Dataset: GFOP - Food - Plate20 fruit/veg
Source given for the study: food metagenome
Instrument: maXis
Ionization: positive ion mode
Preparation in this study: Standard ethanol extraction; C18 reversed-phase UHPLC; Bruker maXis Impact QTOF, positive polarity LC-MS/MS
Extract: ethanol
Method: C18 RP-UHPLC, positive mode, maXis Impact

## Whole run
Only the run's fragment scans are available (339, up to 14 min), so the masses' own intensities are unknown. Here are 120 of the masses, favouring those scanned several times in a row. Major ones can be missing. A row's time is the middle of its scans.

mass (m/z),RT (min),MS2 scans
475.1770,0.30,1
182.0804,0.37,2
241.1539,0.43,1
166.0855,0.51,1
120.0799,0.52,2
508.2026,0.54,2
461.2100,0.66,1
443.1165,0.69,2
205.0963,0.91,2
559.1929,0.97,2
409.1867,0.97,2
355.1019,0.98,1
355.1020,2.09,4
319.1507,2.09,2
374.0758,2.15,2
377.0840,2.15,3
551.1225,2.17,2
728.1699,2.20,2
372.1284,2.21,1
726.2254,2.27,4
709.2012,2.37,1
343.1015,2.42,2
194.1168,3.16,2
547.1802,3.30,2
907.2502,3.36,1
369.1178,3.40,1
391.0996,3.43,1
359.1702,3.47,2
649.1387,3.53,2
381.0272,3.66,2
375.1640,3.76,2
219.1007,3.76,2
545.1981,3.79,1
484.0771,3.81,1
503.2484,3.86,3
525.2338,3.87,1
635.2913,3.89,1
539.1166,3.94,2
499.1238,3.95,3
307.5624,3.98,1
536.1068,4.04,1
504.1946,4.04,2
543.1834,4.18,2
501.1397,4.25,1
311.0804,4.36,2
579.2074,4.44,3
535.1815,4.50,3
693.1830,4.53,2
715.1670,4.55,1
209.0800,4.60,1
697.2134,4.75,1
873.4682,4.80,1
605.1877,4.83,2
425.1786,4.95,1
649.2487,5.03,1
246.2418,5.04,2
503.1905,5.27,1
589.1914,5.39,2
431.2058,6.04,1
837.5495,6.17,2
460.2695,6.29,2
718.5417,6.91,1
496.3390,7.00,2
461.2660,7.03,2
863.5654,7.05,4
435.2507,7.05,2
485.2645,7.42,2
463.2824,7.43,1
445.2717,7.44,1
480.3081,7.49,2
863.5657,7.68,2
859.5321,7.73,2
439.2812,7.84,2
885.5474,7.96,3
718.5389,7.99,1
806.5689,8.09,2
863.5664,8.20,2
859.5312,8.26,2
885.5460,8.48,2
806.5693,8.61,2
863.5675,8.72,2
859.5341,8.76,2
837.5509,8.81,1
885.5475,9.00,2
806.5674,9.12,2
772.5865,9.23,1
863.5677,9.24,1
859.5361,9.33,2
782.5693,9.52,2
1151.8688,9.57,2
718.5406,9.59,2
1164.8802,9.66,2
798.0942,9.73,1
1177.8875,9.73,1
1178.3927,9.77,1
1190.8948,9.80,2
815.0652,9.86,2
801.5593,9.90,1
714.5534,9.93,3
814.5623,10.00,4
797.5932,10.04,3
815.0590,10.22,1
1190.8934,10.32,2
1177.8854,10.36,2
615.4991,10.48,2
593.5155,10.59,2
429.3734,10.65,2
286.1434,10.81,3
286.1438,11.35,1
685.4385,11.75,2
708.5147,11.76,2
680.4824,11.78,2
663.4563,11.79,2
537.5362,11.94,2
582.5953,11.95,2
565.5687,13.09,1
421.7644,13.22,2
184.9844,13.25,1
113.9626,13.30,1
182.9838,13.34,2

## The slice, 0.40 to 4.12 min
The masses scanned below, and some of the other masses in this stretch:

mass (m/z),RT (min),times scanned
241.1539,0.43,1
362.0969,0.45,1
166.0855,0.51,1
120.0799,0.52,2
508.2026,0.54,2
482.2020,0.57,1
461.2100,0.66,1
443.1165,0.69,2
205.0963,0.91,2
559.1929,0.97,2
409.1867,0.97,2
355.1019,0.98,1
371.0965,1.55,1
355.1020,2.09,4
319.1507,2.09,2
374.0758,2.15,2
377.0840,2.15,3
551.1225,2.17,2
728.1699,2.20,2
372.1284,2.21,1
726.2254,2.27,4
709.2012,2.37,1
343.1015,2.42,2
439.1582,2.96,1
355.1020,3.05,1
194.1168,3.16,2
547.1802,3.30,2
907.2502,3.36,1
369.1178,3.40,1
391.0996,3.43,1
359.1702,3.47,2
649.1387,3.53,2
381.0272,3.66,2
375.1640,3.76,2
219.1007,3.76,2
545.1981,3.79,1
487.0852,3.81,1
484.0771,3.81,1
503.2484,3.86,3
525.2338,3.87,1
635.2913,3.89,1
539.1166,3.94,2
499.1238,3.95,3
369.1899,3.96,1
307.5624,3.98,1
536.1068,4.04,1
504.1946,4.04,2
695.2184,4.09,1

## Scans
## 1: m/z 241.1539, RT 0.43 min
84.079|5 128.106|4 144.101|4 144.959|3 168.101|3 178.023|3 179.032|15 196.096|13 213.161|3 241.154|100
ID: Losses from the precursor: C2H7N to 196.096. Small ions: 84.079 C5H10N+.

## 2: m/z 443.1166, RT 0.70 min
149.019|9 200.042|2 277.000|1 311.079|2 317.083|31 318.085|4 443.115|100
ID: [M+Na]+ of C17H24O12; probably Cc1occc(=O)c1OC1OC(COC2OCC(O)(CO)C2O)C(O)C(O)C1O or a near isomer. This scan alone may not settle the call.
Ranked candidates for C17H24O12 [M+Na]+: 11% Cc1occc(=O)c1OC1OC(COC2OCC(O)(CO)C2O)C(O)C(O)C1O; 10% Cc1occc(=O)c1OC1OC(COC2OCC(O)C(O)C2O)C(O)C(O)C1O; 79% something else
Annotated peaks: 443.115: C17H24NaO12+ (precursor); 149.019: C6H6NaO3+

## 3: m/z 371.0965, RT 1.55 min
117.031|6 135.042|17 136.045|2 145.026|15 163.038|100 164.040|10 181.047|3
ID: Likely formula C16H18O10 ([M+H]+, ion C16H19O10+).
Ranked candidates for C16H18O10 [M+H]+: 12% O=C(C=Cc1ccc(O)c(O)c1)OC1CC(O)(C(=O)O)C(O)C(O)C1O; 7% O=C(C=Cc1ccc(O)c(O)c1)OC1C(O)C(O)CC(O)(C(=O)O)C1O (in silico); 3% O=C(C=Cc1ccc(O)c(O)c1)OC1(O)CC(O)(C(=O)O)CC(O)C1O; 3% O=C(C=Cc1ccc(O)c(O)c1)OC1C(C(=O)O)OC(CO)C(O)C1O; 75% something else
Annotated peaks: 163.038: C9H7O3+; 145.026: C9H5O2+; 135.042: C8H7O2+

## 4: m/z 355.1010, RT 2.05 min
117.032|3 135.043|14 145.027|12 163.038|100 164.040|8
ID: C16H18O9, seen as [M+H]+. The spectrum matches Chlorogenic Acid, O=C(C=Cc1ccc(O)c(O)c1)OC1CC(O)(C(=O)O)CC(O)C1O (MSI level 2). The isomer Cryptochlorogenic acid (O=C(C=Cc1ccc(O)c(O)c1)OC1C(O)CC(O)(C(=O)O)CC1O) fits about as well. Class: Organooxygen compounds.
Annotated peaks: 163.038: C9H7O3+ (loss of C7H12O6); 145.027: C9H5O2+; 135.043: C8H7O2+; 117.032: C8H5O+

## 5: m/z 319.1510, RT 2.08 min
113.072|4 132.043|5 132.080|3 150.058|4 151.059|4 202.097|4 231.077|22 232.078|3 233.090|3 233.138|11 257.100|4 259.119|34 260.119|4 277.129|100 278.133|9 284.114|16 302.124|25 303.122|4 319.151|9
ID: Tentative composition C14H19N6O3+.
Annotated peaks: 319.151: C14H19N6O3+ (precursor); 302.124: C14H16N5O3+ (loss of NH3); 284.114: C14H14N5O2+ (loss of H2O + NH3); 277.129: C13H17N4O3+ (loss of CH2N2); 259.119: C13H15N4O2+ (loss of CH4N2O); 233.138: C12H17N4O+ (loss of C2H2N2O2); 231.077: C12H11N2O3+ (loss of C2H8N4); 202.097: C11H12N3O+ (loss of C3H7N3O2); 132.043: C8H6NO+ (loss of C6H13N5O2); 113.072: C5H9N2O+

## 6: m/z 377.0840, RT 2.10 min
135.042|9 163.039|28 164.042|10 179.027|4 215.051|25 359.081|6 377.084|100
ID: Comes out with scan 4, and together they fit one molecule, C16H18O9, as [M+H]+ there and [M+Na]+ here. [M+Na]+ of C16H18O9; best candidate, uncertain: Chlorogenic Acid, O=C(C=Cc1ccc(O)c(O)c1)OC1CC(O)(C(=O)O)CC(O)C1O.
Ranked candidates for C16H18O9 [M+Na]+: 53% Chlorogenic Acid, O=C(C=Cc1ccc(O)c(O)c1)OC1CC(O)(C(=O)O)CC(O)C1O; 13% Cryptochlorogenic acid, O=C(C=Cc1ccc(O)c(O)c1)OC1C(O)CC(O)(C(=O)O)CC1O; 5% 1-Caffeoylquinic acid, O=C(C=Cc1ccc(O)c(O)c1)OC1(C(=O)O)CC(O)C(O)C(O)C1; 29% something else
Annotated peaks: 377.084: C16H18NaO9+ (precursor); 215.051: C7H12NaO6+ (loss of C9H6O3); 163.039: C9H7O3+; 135.042: C8H7O2+

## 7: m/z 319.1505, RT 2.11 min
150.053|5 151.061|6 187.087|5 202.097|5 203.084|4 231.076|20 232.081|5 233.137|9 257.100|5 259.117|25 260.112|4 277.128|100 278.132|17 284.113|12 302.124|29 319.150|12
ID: Tentative composition C14H19N6O3+.
Annotated peaks: 319.150: C14H19N6O3+ (precursor); 302.124: C14H16N5O3+ (loss of NH3); 284.113: C14H14N5O2+ (loss of H2O + NH3); 277.128: C13H17N4O3+ (loss of CH2N2); 260.112: C12H14N5O2+ (loss of C2H5NO); 259.117: C13H15N4O2+ (loss of CH4N2O); 257.100: C13H13N4O2+ (loss of CH6N2O); 233.137: C12H17N4O+ (loss of C2H2N2O2); 231.076: C12H11N2O3+ (loss of C2H8N4); 202.097: C11H12N3O+ (loss of C3H7N3O2); 151.061: C6H7N4O+ (loss of C8H12N2O2); 150.053: C8H8NO2+ (loss of C6H11N5O)

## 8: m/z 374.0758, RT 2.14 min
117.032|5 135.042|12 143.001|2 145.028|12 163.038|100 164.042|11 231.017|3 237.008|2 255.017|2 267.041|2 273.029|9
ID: Unknown.

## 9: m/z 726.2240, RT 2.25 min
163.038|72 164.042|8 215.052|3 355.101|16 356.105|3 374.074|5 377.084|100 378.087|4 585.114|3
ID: [2M+NH4]+ of C16H18O9; best candidate, uncertain: Chlorogenic Acid, O=C(C=Cc1ccc(O)c(O)c1)OC1CC(O)(C(=O)O)CC(O)C1O. Another ion of the same compound would help confirm this.
Annotated peaks: 377.084: C18H17O9+; 355.101: C16H19O9+; 163.038: C9H7O3+

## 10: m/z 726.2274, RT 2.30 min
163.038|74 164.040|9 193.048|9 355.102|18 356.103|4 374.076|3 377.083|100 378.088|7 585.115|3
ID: [2M+NH4]+ of C16H18O9; best candidate, uncertain: Chlorogenic Acid, O=C(C=Cc1ccc(O)c(O)c1)OC1CC(O)(C(=O)O)CC(O)C1O. Another ion of the same compound would help confirm this.
Annotated peaks: 377.083: C18H17O9+; 193.048: C10H9O4+; 163.038: C9H7O3+

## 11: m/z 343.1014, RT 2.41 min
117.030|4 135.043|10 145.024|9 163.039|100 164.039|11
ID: [M+H]+ of C15H18O9; probably Caffeic acid hexoside, O=C(C=Cc1ccc(O)c(O)c1)OC1OC(CO)C(O)C(O)C1O or a near isomer. Class: Cinnamic acids and derivatives.
Ranked candidates for C15H18O9 [M+H]+: 30% Caffeic acid hexoside, O=C(C=Cc1ccc(O)c(O)c1)OC1OC(CO)C(O)C(O)C1O; 4% Caffeic acid 3-glucoside, O=C(O)C=Cc1ccc(O)c(OC2OC(CO)C(O)C(O)C2O)c1; 66% something else
Annotated peaks: 163.039: C9H7O3+ (loss of C6H12O6); 135.043: C8H7O2+

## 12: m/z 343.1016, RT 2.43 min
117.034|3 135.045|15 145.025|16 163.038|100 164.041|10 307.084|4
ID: [M+H]+ of C15H18O9; probably Caffeic acid hexoside, O=C(C=Cc1ccc(O)c(O)c1)OC1OC(CO)C(O)C(O)C1O or a near isomer. Class: Cinnamic acids and derivatives.
Ranked candidates for C15H18O9 [M+H]+: 30% Caffeic acid hexoside, O=C(C=Cc1ccc(O)c(O)c1)OC1OC(CO)C(O)C(O)C1O; 4% Caffeic acid 3-glucoside, O=C(O)C=Cc1ccc(O)c(OC2OC(CO)C(O)C(O)C2O)c1; 66% something else
Annotated peaks: 163.038: C9H7O3+ (loss of C6H12O6); 135.045: C8H7O2+

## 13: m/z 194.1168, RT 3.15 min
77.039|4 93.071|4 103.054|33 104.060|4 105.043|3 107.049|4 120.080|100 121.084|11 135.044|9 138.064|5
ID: [M+H]+ of C11H15NO2; best candidate, uncertain: Ethyl L-phenylalanate, CCOC(=O)C(N)Cc1ccccc1. Class: Carboxylic acids and derivatives.
Ranked candidates for C11H15NO2 [M+H]+: 63% Ethyl L-phenylalanate, CCOC(=O)C(N)Cc1ccccc1; 37% something else
Annotated peaks: 135.044: C8H7O2+ (loss of C3H9N); 120.080: C8H10N+ (loss of C3H6O2); 107.049: C7H7O+ (loss of C4H9NO); 103.054: C8H7+ (loss of C3H9NO2)

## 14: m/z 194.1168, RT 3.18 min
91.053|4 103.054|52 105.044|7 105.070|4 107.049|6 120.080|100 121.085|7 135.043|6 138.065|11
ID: [M+H]+ of C11H15NO2; best candidate, uncertain: Ethyl L-phenylalanate, CCOC(=O)C(N)Cc1ccccc1.
Ranked candidates for C11H15NO2 [M+H]+: 63% Ethyl L-phenylalanate, CCOC(=O)C(N)Cc1ccccc1; 37% something else
Annotated peaks: 135.043: C8H7O2+ (loss of C3H9N); 120.080: C8H10N+ (loss of C3H6O2); 107.049: C7H7O+ (loss of C4H9NO); 103.054: C8H7+ (loss of C3H9NO2); 91.053: C7H7+ (loss of C4H9NO2)

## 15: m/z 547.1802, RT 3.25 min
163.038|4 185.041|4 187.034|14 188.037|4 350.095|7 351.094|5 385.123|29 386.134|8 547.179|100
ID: [M+Na]+ of C25H32O12; a weak lead is COc1cc(C(O)C(CO)Oc2ccc(C=CCO)cc2OC2OC(CO)C(O)C(O)C2O)ccc1O or something close to it.
Ranked candidates for C25H32O12 [M+Na]+: 7% COc1cc(C(O)C(CO)Oc2ccc(C=CCO)cc2OC2OC(CO)C(O)C(O)C2O)ccc1O; 5% COc1cc(C(O)C(O)COc2ccc(C=COC3OC(CO)C(O)C(O)C3O)cc2OC)ccc1O; 88% something else
Annotated peaks: 547.179: C25H32NaO12+ (precursor); 385.123: C19H22NaO7+ (loss of C6H10O5); 187.034: C9H8NaO3+; 185.041: C6H10NaO5+; 163.038: C9H7O3+

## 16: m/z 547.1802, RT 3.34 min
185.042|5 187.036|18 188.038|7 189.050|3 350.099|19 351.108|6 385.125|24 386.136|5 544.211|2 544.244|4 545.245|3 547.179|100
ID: [M+Na]+ of C25H32O12; a weak lead is COc1cc(C(O)C(CO)Oc2ccc(C=CCO)cc2OC2OC(CO)C(O)C(O)C2O)ccc1O or something close to it.
Ranked candidates for C25H32O12 [M+Na]+: 7% COc1cc(C(O)C(CO)Oc2ccc(C=CCO)cc2OC2OC(CO)C(O)C(O)C2O)ccc1O; 5% COc1cc(C(O)C(O)COc2ccc(C=COC3OC(CO)C(O)C(O)C3O)cc2OC)ccc1O; 88% something else
Annotated peaks: 547.179: C25H32NaO12+ (precursor); 351.108: C17H19O8+ (loss of C8H13NaO4); 189.050: C9H10NaO3+; 187.036: C9H8NaO3+

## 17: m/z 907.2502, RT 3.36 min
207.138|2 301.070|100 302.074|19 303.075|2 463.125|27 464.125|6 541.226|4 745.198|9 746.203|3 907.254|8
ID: Likely formula C41H47O23 ([M]+, ion C41H47O23+). Class: Flavonoids.
Ranked candidates for C41H47O23 [M]+: 19% Peonidin 3-p-hydroxybenzoyl sophoroside-5-glucoside, COc1cc(-c2[o+]c3cc(O)cc(OC4OC(CO)C(O)C(O)C4O)c3cc2OC2OC(COC(=O)c3ccc(O)cc3)C(O)C(O)C2OC2OC(CO)C(O)C(O)C2O)ccc1O; 81% something else
Annotated peaks: 907.254: C41H47O23+ (precursor); 301.070: C16H13O6+

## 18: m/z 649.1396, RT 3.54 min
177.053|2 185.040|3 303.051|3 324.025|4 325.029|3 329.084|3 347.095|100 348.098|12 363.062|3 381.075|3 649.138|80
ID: Likely formula C27H30O17 ([M+Na]+, ion C27H30NaO17+). Class: Flavonoids.
Ranked candidates for C27H30O17 [M+Na]+: 10% Quercetin 3-gentiobioside, O=c1c(OC2OC(COC3OC(CO)C(O)C(O)C3O)C(O)C(O)C2O)c(-c2ccc(O)c(O)c2)oc2cc(O)cc(O)c12; 3% Quercetin 3-O-sophoroside, O=c1c(OC2OC(CO)C(O)C(O)C2OC2OC(CO)C(O)C(O)C2O)c(-c2ccc(O)c(O)c2)oc2cc(O)cc(O)c12; 87% something else

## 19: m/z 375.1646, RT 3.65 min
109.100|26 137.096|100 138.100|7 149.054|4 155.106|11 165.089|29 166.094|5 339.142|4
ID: Tentative composition C17H27O9+.
Annotated peaks: 339.142: C17H23O7+ (loss of 2 H2O); 165.089: C10H13O2+; 155.106: C9H15O2+; 137.096: C9H13O+; 109.100: C8H13+

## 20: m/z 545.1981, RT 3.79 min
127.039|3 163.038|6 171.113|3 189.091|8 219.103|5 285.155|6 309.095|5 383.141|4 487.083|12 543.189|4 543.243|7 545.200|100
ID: Tentative composition C26H34NaO11+.
Ranked candidates for C26H34O11 [M+Na]+: 16% Isolariciresinol 9'-O-glucoside, COc1cc(C2c3cc(O)c(OC)cc3CC(CO)C2COC2OC(CO)C(O)C(O)C2O)ccc1O; 3% Isolariciresinol 9-O-glucoside, COc1cc(C2c3cc(O)c(OC)cc3CC(COC3OC(CO)C(O)C(O)C3O)C2CO)ccc1O; 81% something else
Annotated peaks: 545.200: C26H34NaO11+ (precursor); 383.141: C20H24NaO6+ (loss of C6H10O5); 285.155: C11H25O8+; 189.091: C12H13O2+; 163.038: C9H7O3+; 127.039: C6H7O3+

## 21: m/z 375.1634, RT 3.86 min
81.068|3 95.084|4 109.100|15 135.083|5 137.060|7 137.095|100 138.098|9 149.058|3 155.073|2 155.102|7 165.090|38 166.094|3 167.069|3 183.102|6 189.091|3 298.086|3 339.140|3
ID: Tentative composition C17H27O9+.
Annotated peaks: 183.102: C10H15O3+ (loss of C7H12O6); 165.090: C10H13O2+; 137.095: C9H13O+; 137.060: C8H9O2+; 109.100: C8H13+

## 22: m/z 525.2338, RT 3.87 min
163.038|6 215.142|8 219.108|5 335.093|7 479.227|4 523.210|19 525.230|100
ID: Ion formula C24H38NaO11+; adduct and structure open. Another ion of the same compound would help confirm this.

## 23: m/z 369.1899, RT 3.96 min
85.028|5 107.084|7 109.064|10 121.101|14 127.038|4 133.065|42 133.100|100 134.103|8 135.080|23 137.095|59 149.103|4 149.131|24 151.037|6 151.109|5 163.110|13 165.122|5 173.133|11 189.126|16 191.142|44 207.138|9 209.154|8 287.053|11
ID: Likely formula C19H28O7 ([M+H]+, ion C19H29O7+).
Ranked candidates for C19H28O7 [M+H]+: 14% CC1=CC(=O)CC(C)(C)C1C=CC(C)OC1OC(CO)C(O)C(O)C1=O (in silico); 86% something else
Annotated peaks: 209.154: C13H21O2+ (loss of C6H8O5); 207.138: C13H19O2+ (loss of C6H10O5); 191.142: C13H19O+ (loss of C6H10O6); 189.126: C13H17O+ (loss of C6H12O6); 163.110: C11H15O+; 151.109: C10H15O+; 151.037: C8H7O3+; 149.131: C11H17+; 137.095: C9H13O+; 135.080: C9H11O+; 133.100: C10H13+; 133.065: C9H9O+; 127.038: C6H7O3+; 121.101: C9H13+; 109.064: C7H9O+; 107.084: C8H11+; 85.028: C4H5O2+

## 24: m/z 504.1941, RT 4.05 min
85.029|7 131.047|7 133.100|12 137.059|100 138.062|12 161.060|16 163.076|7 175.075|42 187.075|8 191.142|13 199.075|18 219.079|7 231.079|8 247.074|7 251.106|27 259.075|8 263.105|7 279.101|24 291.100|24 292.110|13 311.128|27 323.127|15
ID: Small ions: 133.100 C10H13+, 85.029 C4H5O2+.

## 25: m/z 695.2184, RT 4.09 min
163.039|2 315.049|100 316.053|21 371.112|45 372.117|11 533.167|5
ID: Likely formula C32H38O17 ([M+H]+, ion C32H39O17+). Class: Flavonoids.
Ranked candidates for C32H38O17 [M+H]+: 34% CC(C)=CCc1c(OC2OC(CO)C(O)C(O)C2O)cc(O)c2c(=O)c(OC3OC(CO)C(O)C(O)C3O)c(-c3ccc(O)c(O)c3)oc12; 3% CC(C)=CCc1c(OC2OC(CO)C(O)C(O)C2O)cc2oc(-c3ccc(O)c(O)c3)c(OC3OC(CO)C(O)C(O)C3O)c(=O)c2c1O (in silico); 63% something else
Annotated peaks: 371.112: C20H19O7+; 315.049: C16H11O7+

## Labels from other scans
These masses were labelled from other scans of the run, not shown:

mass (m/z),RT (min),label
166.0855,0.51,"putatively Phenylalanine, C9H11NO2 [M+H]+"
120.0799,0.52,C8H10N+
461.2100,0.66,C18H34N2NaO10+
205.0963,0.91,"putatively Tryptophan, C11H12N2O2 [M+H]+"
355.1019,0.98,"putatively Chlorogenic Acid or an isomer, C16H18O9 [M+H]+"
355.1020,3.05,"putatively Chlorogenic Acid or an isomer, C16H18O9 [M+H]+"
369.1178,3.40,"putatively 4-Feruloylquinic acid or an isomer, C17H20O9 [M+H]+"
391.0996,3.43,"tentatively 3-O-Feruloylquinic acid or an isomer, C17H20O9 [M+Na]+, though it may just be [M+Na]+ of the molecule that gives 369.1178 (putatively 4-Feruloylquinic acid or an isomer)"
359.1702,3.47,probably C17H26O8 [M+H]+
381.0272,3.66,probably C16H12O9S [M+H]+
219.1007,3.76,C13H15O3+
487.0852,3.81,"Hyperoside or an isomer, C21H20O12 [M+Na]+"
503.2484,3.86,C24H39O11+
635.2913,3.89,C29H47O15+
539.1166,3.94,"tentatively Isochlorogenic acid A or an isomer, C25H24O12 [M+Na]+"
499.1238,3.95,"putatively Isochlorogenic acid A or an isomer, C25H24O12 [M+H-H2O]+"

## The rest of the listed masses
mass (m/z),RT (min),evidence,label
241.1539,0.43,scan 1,unknown
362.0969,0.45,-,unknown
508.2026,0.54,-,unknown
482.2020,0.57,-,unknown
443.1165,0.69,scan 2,"likely Cc1occc(=O)c1OC1OC(COC2OCC(O)(CO)C2O)C(O)C(O)C1O or an isomer, C17H24O12 [M+Na]+"
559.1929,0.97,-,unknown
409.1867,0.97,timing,probably [2M+H]+ of the molecule that gives 205.0963 (putatively Tryptophan)
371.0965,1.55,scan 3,probably C16H18O10 [M+H]+
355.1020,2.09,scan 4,"putatively Chlorogenic Acid or an isomer, C16H18O9 [M+H]+"
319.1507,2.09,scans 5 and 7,tentatively C14H19N6O3+
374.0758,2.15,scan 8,unknown
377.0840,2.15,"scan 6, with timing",probably [M+Na]+ of the molecule that gives 355.1020 (putatively Chlorogenic Acid or an isomer)
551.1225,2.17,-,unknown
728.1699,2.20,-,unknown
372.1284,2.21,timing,probably [M+NH4]+ of the molecule that gives 726.2254 (tentatively Chlorogenic Acid)
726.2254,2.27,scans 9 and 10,"tentatively Chlorogenic Acid, C16H18O9 [2M+NH4]+"
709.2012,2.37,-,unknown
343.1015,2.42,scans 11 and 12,"likely Caffeic acid hexoside or an isomer, C15H18O9 [M+H]+"
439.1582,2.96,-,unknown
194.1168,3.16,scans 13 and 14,"tentatively Ethyl L-phenylalanate, C11H15NO2 [M+H]+"
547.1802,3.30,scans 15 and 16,"tentatively COc1cc(C(O)C(CO)Oc2ccc(C=CCO)cc2OC2OC(CO)C(O)C(O)C2O)ccc1O or an isomer, C25H32O12 [M+Na]+"
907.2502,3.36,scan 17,probably C41H47O23 [M]+
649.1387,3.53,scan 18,probably C27H30O17 [M+Na]+
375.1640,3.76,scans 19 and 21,tentatively C17H27O9+
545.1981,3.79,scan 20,tentatively C26H34NaO11+
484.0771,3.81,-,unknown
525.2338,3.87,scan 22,probably C24H38NaO11+
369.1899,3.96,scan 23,probably C19H28O7 [M+H]+
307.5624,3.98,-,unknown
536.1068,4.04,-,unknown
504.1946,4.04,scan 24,unknown
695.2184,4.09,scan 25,probably C32H38O17 [M+H]+

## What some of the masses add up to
- At 0.91 min, 2 masses probably come from one molecule, putatively Tryptophan (C11H12N2O2): 205.0963 [M+H]+ and 409.1867 [2M+H]+.
- At 2.09 min, 2 masses probably come from one molecule, putatively Chlorogenic Acid or an isomer (C16H18O9): 355.1020 [M+H]+ and 377.0840 [M+Na]+.
- At 2.27 min, 2 masses probably come from one molecule, tentatively Chlorogenic Acid (C16H18O9): 726.2254 [2M+NH4]+ and 372.1284 [M+NH4]+.